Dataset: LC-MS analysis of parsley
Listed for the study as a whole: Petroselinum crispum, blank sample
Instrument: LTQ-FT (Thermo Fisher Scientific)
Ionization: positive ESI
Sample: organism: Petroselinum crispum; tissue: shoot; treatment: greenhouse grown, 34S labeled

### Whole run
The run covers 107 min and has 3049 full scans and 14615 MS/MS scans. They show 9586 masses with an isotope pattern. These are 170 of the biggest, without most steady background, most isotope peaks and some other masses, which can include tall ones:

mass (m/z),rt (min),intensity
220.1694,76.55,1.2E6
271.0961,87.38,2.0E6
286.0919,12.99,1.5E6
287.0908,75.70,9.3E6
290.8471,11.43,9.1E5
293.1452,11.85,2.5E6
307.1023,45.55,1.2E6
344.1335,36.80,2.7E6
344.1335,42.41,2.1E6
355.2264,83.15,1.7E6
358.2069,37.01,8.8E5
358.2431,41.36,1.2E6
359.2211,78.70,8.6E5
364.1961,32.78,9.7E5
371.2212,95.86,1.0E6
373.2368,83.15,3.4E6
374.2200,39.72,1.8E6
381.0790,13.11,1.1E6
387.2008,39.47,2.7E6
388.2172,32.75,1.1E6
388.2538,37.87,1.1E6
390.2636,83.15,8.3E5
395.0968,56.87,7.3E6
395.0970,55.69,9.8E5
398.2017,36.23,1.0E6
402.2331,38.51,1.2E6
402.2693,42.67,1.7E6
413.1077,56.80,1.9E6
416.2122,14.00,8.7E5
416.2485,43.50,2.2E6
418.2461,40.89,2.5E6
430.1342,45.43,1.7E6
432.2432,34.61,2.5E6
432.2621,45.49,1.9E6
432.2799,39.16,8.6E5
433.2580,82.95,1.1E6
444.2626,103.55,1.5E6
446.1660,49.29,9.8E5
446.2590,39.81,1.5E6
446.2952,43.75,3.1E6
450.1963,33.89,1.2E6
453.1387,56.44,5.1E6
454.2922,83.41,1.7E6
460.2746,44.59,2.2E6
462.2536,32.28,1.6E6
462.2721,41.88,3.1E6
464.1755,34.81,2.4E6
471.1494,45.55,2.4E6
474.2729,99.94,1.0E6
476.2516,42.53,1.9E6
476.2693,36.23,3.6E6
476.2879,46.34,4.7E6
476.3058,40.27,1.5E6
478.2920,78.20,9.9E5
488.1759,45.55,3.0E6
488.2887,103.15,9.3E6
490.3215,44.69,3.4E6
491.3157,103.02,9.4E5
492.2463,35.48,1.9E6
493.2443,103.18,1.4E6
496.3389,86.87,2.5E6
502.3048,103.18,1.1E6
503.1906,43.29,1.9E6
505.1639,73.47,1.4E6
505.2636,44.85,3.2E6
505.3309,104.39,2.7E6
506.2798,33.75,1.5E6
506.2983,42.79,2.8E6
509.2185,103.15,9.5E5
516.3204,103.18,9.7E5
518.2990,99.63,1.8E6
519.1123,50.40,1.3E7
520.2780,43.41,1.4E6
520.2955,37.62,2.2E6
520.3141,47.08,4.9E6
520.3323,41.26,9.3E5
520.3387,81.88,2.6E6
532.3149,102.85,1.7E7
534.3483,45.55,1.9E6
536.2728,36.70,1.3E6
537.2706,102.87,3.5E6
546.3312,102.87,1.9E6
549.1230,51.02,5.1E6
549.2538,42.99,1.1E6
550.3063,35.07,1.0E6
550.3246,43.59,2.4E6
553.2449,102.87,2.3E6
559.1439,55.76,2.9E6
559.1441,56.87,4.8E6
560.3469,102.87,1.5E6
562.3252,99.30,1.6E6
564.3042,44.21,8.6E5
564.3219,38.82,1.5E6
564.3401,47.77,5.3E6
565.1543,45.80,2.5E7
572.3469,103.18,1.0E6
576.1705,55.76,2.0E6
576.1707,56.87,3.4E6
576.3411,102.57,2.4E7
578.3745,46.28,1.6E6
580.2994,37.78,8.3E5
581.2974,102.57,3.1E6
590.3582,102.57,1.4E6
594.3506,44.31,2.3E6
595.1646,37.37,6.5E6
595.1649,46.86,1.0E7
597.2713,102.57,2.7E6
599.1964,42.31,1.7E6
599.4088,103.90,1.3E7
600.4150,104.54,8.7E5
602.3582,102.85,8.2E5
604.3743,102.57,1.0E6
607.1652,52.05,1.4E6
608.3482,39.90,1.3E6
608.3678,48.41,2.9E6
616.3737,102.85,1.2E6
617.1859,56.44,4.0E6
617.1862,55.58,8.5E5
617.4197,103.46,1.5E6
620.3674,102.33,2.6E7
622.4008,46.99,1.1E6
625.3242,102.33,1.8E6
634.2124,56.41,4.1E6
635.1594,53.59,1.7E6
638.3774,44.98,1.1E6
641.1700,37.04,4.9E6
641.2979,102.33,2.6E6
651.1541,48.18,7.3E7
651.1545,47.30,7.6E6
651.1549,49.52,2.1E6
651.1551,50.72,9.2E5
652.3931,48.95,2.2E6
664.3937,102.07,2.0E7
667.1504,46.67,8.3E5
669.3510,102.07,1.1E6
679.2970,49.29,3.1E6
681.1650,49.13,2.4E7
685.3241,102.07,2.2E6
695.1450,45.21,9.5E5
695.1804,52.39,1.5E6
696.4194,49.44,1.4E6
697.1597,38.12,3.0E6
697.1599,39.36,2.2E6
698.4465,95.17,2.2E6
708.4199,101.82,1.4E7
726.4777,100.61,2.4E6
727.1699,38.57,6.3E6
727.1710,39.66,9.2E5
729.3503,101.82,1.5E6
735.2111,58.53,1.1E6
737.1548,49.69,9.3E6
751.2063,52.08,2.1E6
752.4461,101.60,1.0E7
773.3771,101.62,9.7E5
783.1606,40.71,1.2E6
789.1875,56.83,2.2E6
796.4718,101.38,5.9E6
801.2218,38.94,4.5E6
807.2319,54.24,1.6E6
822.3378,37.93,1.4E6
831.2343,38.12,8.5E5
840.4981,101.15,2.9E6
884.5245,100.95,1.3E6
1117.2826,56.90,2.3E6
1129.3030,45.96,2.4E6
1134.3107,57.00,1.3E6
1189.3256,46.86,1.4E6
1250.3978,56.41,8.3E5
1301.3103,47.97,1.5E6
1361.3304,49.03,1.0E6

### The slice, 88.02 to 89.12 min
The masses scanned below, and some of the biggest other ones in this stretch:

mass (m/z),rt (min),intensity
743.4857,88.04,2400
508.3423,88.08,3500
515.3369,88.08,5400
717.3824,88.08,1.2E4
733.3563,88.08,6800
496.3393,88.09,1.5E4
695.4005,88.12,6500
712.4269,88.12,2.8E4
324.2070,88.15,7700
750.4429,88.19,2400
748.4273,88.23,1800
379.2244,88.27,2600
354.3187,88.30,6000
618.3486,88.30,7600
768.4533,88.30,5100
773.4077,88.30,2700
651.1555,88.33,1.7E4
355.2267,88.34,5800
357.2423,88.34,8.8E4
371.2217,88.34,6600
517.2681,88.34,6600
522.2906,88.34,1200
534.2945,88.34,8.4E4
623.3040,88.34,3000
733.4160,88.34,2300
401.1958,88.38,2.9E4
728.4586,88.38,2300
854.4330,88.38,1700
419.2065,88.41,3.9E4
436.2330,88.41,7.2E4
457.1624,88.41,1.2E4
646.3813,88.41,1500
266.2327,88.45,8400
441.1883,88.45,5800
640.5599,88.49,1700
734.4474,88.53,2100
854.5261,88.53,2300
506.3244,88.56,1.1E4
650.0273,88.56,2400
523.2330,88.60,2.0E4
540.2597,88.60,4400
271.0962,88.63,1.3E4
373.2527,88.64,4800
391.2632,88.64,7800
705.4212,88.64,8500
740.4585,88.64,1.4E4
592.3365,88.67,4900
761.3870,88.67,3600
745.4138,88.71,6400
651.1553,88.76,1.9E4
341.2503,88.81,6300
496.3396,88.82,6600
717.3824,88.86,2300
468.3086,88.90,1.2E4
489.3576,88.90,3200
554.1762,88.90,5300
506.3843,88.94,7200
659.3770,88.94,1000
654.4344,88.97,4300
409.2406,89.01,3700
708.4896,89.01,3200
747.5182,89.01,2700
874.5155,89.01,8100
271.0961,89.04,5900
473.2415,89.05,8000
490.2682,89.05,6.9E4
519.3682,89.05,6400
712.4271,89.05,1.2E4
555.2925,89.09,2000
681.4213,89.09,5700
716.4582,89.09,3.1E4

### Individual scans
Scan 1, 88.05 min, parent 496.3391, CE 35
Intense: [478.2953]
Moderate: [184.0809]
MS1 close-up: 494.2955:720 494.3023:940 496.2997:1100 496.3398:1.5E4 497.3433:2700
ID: Tentative composition C24H51NO7P+. Some main peaks are unassigned, so the spectrum may be mixed.

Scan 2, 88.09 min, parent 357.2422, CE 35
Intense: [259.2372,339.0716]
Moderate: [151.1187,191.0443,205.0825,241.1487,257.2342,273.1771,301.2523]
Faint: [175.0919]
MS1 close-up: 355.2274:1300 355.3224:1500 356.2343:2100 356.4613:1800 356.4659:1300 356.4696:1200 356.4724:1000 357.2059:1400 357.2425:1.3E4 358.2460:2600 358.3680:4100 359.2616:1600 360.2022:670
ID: The ion is C23H33O3+. A better scan would help confirm this. Some main peaks are unassigned, so the spectrum may be mixed.

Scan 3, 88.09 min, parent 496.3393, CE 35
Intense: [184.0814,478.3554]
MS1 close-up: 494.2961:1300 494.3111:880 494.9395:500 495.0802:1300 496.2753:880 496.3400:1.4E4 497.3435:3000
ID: Tentative composition C24H51NO7P+. Some main peaks are unassigned, so the spectrum may be mixed.

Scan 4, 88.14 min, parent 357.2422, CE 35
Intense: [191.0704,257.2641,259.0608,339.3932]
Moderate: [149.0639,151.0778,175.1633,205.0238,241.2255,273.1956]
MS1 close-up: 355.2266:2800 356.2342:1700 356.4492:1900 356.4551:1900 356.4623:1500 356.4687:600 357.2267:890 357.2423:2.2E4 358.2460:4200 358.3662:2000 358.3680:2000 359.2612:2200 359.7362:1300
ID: The ion is C23H33O3+. A better scan would help confirm this. Some main peaks are unassigned, so the spectrum may be mixed.

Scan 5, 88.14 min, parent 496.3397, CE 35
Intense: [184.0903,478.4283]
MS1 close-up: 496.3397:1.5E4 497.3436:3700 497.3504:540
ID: Tentative composition C24H51NO7P+. A better scan would help confirm this. Some main peaks are unassigned, so the spectrum may be mixed.

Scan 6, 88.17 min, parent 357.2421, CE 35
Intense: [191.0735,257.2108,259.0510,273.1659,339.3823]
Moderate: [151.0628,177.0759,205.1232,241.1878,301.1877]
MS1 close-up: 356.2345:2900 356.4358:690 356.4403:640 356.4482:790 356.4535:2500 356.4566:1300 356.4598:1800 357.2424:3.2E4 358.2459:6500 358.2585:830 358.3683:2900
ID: The ion is C23H33O3+. A better scan would help confirm this. Some main peaks are unassigned, so the spectrum may be mixed.

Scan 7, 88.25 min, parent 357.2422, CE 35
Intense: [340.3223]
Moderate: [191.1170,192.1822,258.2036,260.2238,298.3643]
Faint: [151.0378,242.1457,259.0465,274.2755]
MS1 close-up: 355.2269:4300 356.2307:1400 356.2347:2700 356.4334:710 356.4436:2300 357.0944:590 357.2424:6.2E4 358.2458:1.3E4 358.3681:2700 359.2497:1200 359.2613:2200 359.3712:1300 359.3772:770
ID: The ion is C23H33O3+. A better scan would help confirm this. Some main peaks are unassigned, so the spectrum may be mixed.

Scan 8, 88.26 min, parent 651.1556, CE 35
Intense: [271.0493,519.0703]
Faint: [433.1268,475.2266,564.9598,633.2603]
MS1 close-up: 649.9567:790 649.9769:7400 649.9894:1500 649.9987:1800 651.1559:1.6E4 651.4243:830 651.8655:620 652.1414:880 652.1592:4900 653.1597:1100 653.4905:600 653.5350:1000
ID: The ion is C29H31O17+. A better scan would help confirm this. Some main peaks are unassigned, so the spectrum may be mixed.

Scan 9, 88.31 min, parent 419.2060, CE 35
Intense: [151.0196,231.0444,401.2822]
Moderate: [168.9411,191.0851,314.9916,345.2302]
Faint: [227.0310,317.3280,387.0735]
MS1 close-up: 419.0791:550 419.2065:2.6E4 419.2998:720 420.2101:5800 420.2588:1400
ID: Tentative composition C23H31O7+. This ion alone may not settle the call. Some main peaks are unassigned, so the spectrum may be mixed.

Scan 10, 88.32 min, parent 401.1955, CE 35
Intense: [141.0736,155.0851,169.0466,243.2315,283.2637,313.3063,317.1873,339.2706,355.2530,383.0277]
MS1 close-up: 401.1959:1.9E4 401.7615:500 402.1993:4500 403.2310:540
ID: Tentative composition C23H29O6+. Some main peaks are unassigned, so the spectrum may be mixed.

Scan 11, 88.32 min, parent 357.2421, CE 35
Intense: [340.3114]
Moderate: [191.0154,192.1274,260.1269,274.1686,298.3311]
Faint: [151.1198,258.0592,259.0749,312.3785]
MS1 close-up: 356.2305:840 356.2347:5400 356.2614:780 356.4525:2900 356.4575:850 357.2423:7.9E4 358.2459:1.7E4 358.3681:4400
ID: The ion is C23H33O3+. A better scan would help confirm this. Some main peaks are unassigned, so the spectrum may be mixed.

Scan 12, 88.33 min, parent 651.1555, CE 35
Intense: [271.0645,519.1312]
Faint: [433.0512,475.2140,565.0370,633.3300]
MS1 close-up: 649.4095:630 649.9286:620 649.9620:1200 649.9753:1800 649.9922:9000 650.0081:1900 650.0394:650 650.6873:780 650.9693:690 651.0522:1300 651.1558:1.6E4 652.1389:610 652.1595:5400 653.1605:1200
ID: The ion is C29H31O17+. A better scan would help confirm this.

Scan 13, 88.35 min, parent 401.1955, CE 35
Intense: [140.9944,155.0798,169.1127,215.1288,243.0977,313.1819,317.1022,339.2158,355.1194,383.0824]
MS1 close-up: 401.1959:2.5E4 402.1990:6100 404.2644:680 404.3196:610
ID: The ion is C23H29O6+. A better scan would help confirm this. Some main peaks are unassigned, so the spectrum may be mixed.

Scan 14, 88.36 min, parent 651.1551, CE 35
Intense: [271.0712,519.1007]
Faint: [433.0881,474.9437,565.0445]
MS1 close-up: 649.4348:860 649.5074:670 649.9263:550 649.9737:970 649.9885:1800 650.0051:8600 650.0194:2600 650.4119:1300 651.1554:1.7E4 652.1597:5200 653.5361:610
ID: The ion is C29H31O17+. A better scan would help confirm this. Some main peaks are unassigned, so the spectrum may be mixed.

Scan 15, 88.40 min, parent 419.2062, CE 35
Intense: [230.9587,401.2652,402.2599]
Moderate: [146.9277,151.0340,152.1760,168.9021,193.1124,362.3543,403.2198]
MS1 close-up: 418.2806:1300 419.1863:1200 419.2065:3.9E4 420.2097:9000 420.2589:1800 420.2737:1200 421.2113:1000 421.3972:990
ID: Tentative composition C23H31O7+. This ion alone may not settle the call. Some main peaks are unassigned, so the spectrum may be mixed.

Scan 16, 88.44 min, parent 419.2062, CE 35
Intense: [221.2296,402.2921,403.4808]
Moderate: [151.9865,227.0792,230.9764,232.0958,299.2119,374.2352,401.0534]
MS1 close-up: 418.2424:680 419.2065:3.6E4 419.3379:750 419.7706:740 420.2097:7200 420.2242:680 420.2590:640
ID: Tentative composition C23H31O7+. This ion alone may not settle the call. Some main peaks are unassigned, so the spectrum may be mixed.

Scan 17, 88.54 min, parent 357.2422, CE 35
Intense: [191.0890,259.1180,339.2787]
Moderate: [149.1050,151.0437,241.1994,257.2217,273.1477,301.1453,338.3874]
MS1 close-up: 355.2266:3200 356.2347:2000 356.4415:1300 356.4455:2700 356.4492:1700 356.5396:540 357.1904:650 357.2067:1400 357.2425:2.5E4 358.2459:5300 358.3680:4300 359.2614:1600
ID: The ion is C23H33O3+. A better scan would help confirm this. Some main peaks are unassigned, so the spectrum may be mixed.

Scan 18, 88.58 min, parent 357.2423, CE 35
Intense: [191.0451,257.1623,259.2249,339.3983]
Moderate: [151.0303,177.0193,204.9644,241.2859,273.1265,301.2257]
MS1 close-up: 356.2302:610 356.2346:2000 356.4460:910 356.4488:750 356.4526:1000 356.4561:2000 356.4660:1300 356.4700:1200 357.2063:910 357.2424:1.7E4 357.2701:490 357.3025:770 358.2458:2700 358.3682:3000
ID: The ion is C23H33O3+. A better scan would help confirm this. Some main peaks are unassigned, so the spectrum may be mixed.

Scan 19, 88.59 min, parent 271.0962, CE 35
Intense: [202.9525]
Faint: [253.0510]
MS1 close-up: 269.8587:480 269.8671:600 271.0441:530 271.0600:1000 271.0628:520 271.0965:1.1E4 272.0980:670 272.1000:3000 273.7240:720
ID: Tentative composition C16H15O4+. A better scan would help confirm this. Some main peaks are unassigned, so the spectrum may be mixed.

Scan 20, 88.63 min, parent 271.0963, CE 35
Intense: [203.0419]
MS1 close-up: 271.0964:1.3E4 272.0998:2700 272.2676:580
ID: Tentative composition C16H15O4+. A better scan would help confirm this. Some main peaks are unassigned, so the spectrum may be mixed.

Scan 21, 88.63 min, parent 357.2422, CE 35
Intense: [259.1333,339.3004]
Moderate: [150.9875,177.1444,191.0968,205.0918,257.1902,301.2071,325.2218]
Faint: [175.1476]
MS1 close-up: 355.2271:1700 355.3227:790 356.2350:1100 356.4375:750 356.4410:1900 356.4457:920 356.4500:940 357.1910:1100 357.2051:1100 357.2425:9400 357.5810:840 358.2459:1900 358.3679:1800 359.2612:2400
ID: The ion is C23H33O3+. A better scan would help confirm this. Some main peaks are unassigned, so the spectrum may be mixed.

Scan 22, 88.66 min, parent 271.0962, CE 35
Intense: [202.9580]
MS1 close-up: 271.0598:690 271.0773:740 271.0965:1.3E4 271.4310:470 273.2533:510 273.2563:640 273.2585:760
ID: Tentative composition C16H15O4+. A better scan would help confirm this. Some main peaks are unassigned, so the spectrum may be mixed.

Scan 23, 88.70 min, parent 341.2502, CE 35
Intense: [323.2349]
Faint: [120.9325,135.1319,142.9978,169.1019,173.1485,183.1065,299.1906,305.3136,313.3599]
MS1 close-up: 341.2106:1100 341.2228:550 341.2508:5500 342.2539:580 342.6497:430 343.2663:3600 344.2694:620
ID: Tentative composition C20H37O2S+. A better scan would help confirm this.

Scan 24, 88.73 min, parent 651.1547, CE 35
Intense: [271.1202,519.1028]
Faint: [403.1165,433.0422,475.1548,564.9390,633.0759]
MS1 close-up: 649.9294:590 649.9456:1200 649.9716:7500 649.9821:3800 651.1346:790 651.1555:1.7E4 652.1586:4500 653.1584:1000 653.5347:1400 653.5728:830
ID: The ion is C29H31O17+. A better scan would help confirm this.

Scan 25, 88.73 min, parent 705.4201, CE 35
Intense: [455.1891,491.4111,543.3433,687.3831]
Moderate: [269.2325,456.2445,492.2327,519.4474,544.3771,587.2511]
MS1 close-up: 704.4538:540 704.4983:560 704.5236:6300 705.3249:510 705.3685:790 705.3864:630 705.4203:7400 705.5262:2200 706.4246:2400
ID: Formula candidates: C33H62N4O10P+, score 0.15.

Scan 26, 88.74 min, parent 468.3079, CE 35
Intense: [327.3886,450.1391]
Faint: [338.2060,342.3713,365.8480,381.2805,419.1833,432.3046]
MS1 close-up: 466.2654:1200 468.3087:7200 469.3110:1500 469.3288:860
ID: Tentative composition C22H47NO7P+. A better scan would help confirm this. Some main peaks are unassigned, so the spectrum may be mixed.

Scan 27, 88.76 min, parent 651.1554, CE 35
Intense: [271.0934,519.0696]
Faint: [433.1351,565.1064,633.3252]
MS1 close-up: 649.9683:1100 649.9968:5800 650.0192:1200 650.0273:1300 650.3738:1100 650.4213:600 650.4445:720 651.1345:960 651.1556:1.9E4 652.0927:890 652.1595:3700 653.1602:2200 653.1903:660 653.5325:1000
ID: The ion is C29H31O17+. A better scan would help confirm this. Some main peaks are unassigned, so the spectrum may be mixed.

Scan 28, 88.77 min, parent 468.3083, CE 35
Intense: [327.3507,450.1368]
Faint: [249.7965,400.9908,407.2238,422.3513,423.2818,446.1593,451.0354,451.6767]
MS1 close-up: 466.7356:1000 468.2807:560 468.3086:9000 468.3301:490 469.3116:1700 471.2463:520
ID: Tentative composition C22H47NO7P+. Some main peaks are unassigned, so the spectrum may be mixed.

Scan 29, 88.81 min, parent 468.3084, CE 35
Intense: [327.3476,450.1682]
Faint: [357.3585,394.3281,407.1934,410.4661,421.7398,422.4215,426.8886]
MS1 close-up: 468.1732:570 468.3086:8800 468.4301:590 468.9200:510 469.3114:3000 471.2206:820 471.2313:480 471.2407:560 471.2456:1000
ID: Tentative composition C22H47NO7P+. A better scan would help confirm this. Some main peaks are unassigned, so the spectrum may be mixed.

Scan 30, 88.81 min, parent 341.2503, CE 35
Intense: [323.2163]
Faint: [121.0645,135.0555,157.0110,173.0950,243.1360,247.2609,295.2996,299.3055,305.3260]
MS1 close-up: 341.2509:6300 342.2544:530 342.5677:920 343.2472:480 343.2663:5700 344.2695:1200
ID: Tentative composition C20H37O2S+. A better scan would help confirm this. Some main peaks are unassigned, so the spectrum may be mixed.

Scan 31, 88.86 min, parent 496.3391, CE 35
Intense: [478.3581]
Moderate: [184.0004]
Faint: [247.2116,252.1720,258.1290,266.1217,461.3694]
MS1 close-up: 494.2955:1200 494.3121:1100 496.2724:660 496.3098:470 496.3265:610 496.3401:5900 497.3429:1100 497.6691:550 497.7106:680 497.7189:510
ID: The ion is C24H51NO7P+. A better scan would help confirm this. Some main peaks are unassigned, so the spectrum may be mixed.

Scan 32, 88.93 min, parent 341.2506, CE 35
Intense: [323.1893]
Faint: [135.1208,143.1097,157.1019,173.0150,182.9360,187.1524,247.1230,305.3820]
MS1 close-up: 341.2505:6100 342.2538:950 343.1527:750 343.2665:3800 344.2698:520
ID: Tentative composition C20H37O2S+. A better scan would help confirm this. Some main peaks are unassigned, so the spectrum may be mixed.

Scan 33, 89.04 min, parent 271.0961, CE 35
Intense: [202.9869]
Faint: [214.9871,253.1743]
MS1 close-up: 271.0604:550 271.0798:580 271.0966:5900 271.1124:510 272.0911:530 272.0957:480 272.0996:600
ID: The ion is C16H15O4+. A better scan would help confirm this. Some main peaks are unassigned, so the spectrum may be mixed.

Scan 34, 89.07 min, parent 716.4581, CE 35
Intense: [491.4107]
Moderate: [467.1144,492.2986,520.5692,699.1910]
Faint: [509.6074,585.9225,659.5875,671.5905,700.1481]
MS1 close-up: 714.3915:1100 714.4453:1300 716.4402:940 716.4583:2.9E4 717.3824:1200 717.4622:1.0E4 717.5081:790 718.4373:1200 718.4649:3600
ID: Formula candidates: C37H66NO12+, score 0.20.

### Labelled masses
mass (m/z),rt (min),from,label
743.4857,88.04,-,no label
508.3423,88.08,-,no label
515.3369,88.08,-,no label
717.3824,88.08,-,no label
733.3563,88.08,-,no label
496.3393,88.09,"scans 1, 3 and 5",tentatively C24H51NO7P+ (the spectrum may be mixed)
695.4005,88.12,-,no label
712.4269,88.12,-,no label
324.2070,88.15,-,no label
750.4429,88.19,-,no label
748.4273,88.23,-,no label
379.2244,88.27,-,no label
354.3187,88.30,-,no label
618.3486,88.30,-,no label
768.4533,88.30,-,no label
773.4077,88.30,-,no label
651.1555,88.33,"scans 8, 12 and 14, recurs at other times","probably C29H31O17+ (the spectrum may be mixed) (perhaps background, or a peak's tail)"
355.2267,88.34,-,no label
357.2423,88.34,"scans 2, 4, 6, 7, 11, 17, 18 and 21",probably C23H33O3+ (the spectrum may be mixed)
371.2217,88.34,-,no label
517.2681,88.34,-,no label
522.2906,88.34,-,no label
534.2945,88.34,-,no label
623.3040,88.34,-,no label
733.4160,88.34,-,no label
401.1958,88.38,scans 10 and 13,tentatively C23H29O6+ (the spectrum may be mixed)
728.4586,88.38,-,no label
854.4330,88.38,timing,probably [2M+NH4]+ of the molecule that gives 419.2065 (tentatively C23H30O7)
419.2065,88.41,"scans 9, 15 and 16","tentatively C23H31O7+ (the spectrum may be mixed), which with 441.1883, 436.2330, 457.1624 and 854.4330 fits [M+H]+ of C23H30O7"
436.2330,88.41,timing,probably [M+NH4]+ of the molecule that gives 419.2065 (tentatively C23H30O7)
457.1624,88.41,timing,probably [M+K]+ of the molecule that gives 419.2065 (tentatively C23H30O7)
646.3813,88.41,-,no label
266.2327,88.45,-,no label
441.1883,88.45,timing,probably [M+Na]+ of the molecule that gives 419.2065 (tentatively C23H30O7)
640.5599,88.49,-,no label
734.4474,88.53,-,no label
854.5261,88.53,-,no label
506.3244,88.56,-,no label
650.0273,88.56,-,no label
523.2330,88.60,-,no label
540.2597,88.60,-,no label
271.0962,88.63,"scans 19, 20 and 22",tentatively C16H15O4+ (the spectrum may be mixed)
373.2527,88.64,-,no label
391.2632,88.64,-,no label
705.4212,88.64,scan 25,no label
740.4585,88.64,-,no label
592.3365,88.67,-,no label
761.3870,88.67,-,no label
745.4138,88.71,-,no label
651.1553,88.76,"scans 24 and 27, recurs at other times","probably C29H31O17+ (perhaps background, or a peak's tail)"
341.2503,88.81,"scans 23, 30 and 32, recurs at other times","tentatively C20H37O2S+ (perhaps background, or a peak's tail)"
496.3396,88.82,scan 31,probably C24H51NO7P+ (the spectrum may be mixed)
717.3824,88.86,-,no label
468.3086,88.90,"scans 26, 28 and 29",tentatively C22H47NO7P+ (the spectrum may be mixed)
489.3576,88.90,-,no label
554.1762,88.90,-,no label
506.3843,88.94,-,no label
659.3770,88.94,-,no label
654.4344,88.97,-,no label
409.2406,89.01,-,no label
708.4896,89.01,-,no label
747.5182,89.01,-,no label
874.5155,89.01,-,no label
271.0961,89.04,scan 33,probably C16H15O4+ (the spectrum may be mixed)
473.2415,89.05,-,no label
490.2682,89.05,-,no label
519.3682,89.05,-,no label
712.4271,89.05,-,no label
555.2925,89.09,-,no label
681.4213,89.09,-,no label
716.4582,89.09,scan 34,no label

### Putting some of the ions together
- At 88.41 min, 5 masses probably come from one molecule, C23H30O7: 419.2065 [M+H]+, 441.1883 [M+Na]+, 436.2330 [M+NH4]+, 457.1624 [M+K]+ and 854.4330 [2M+NH4]+.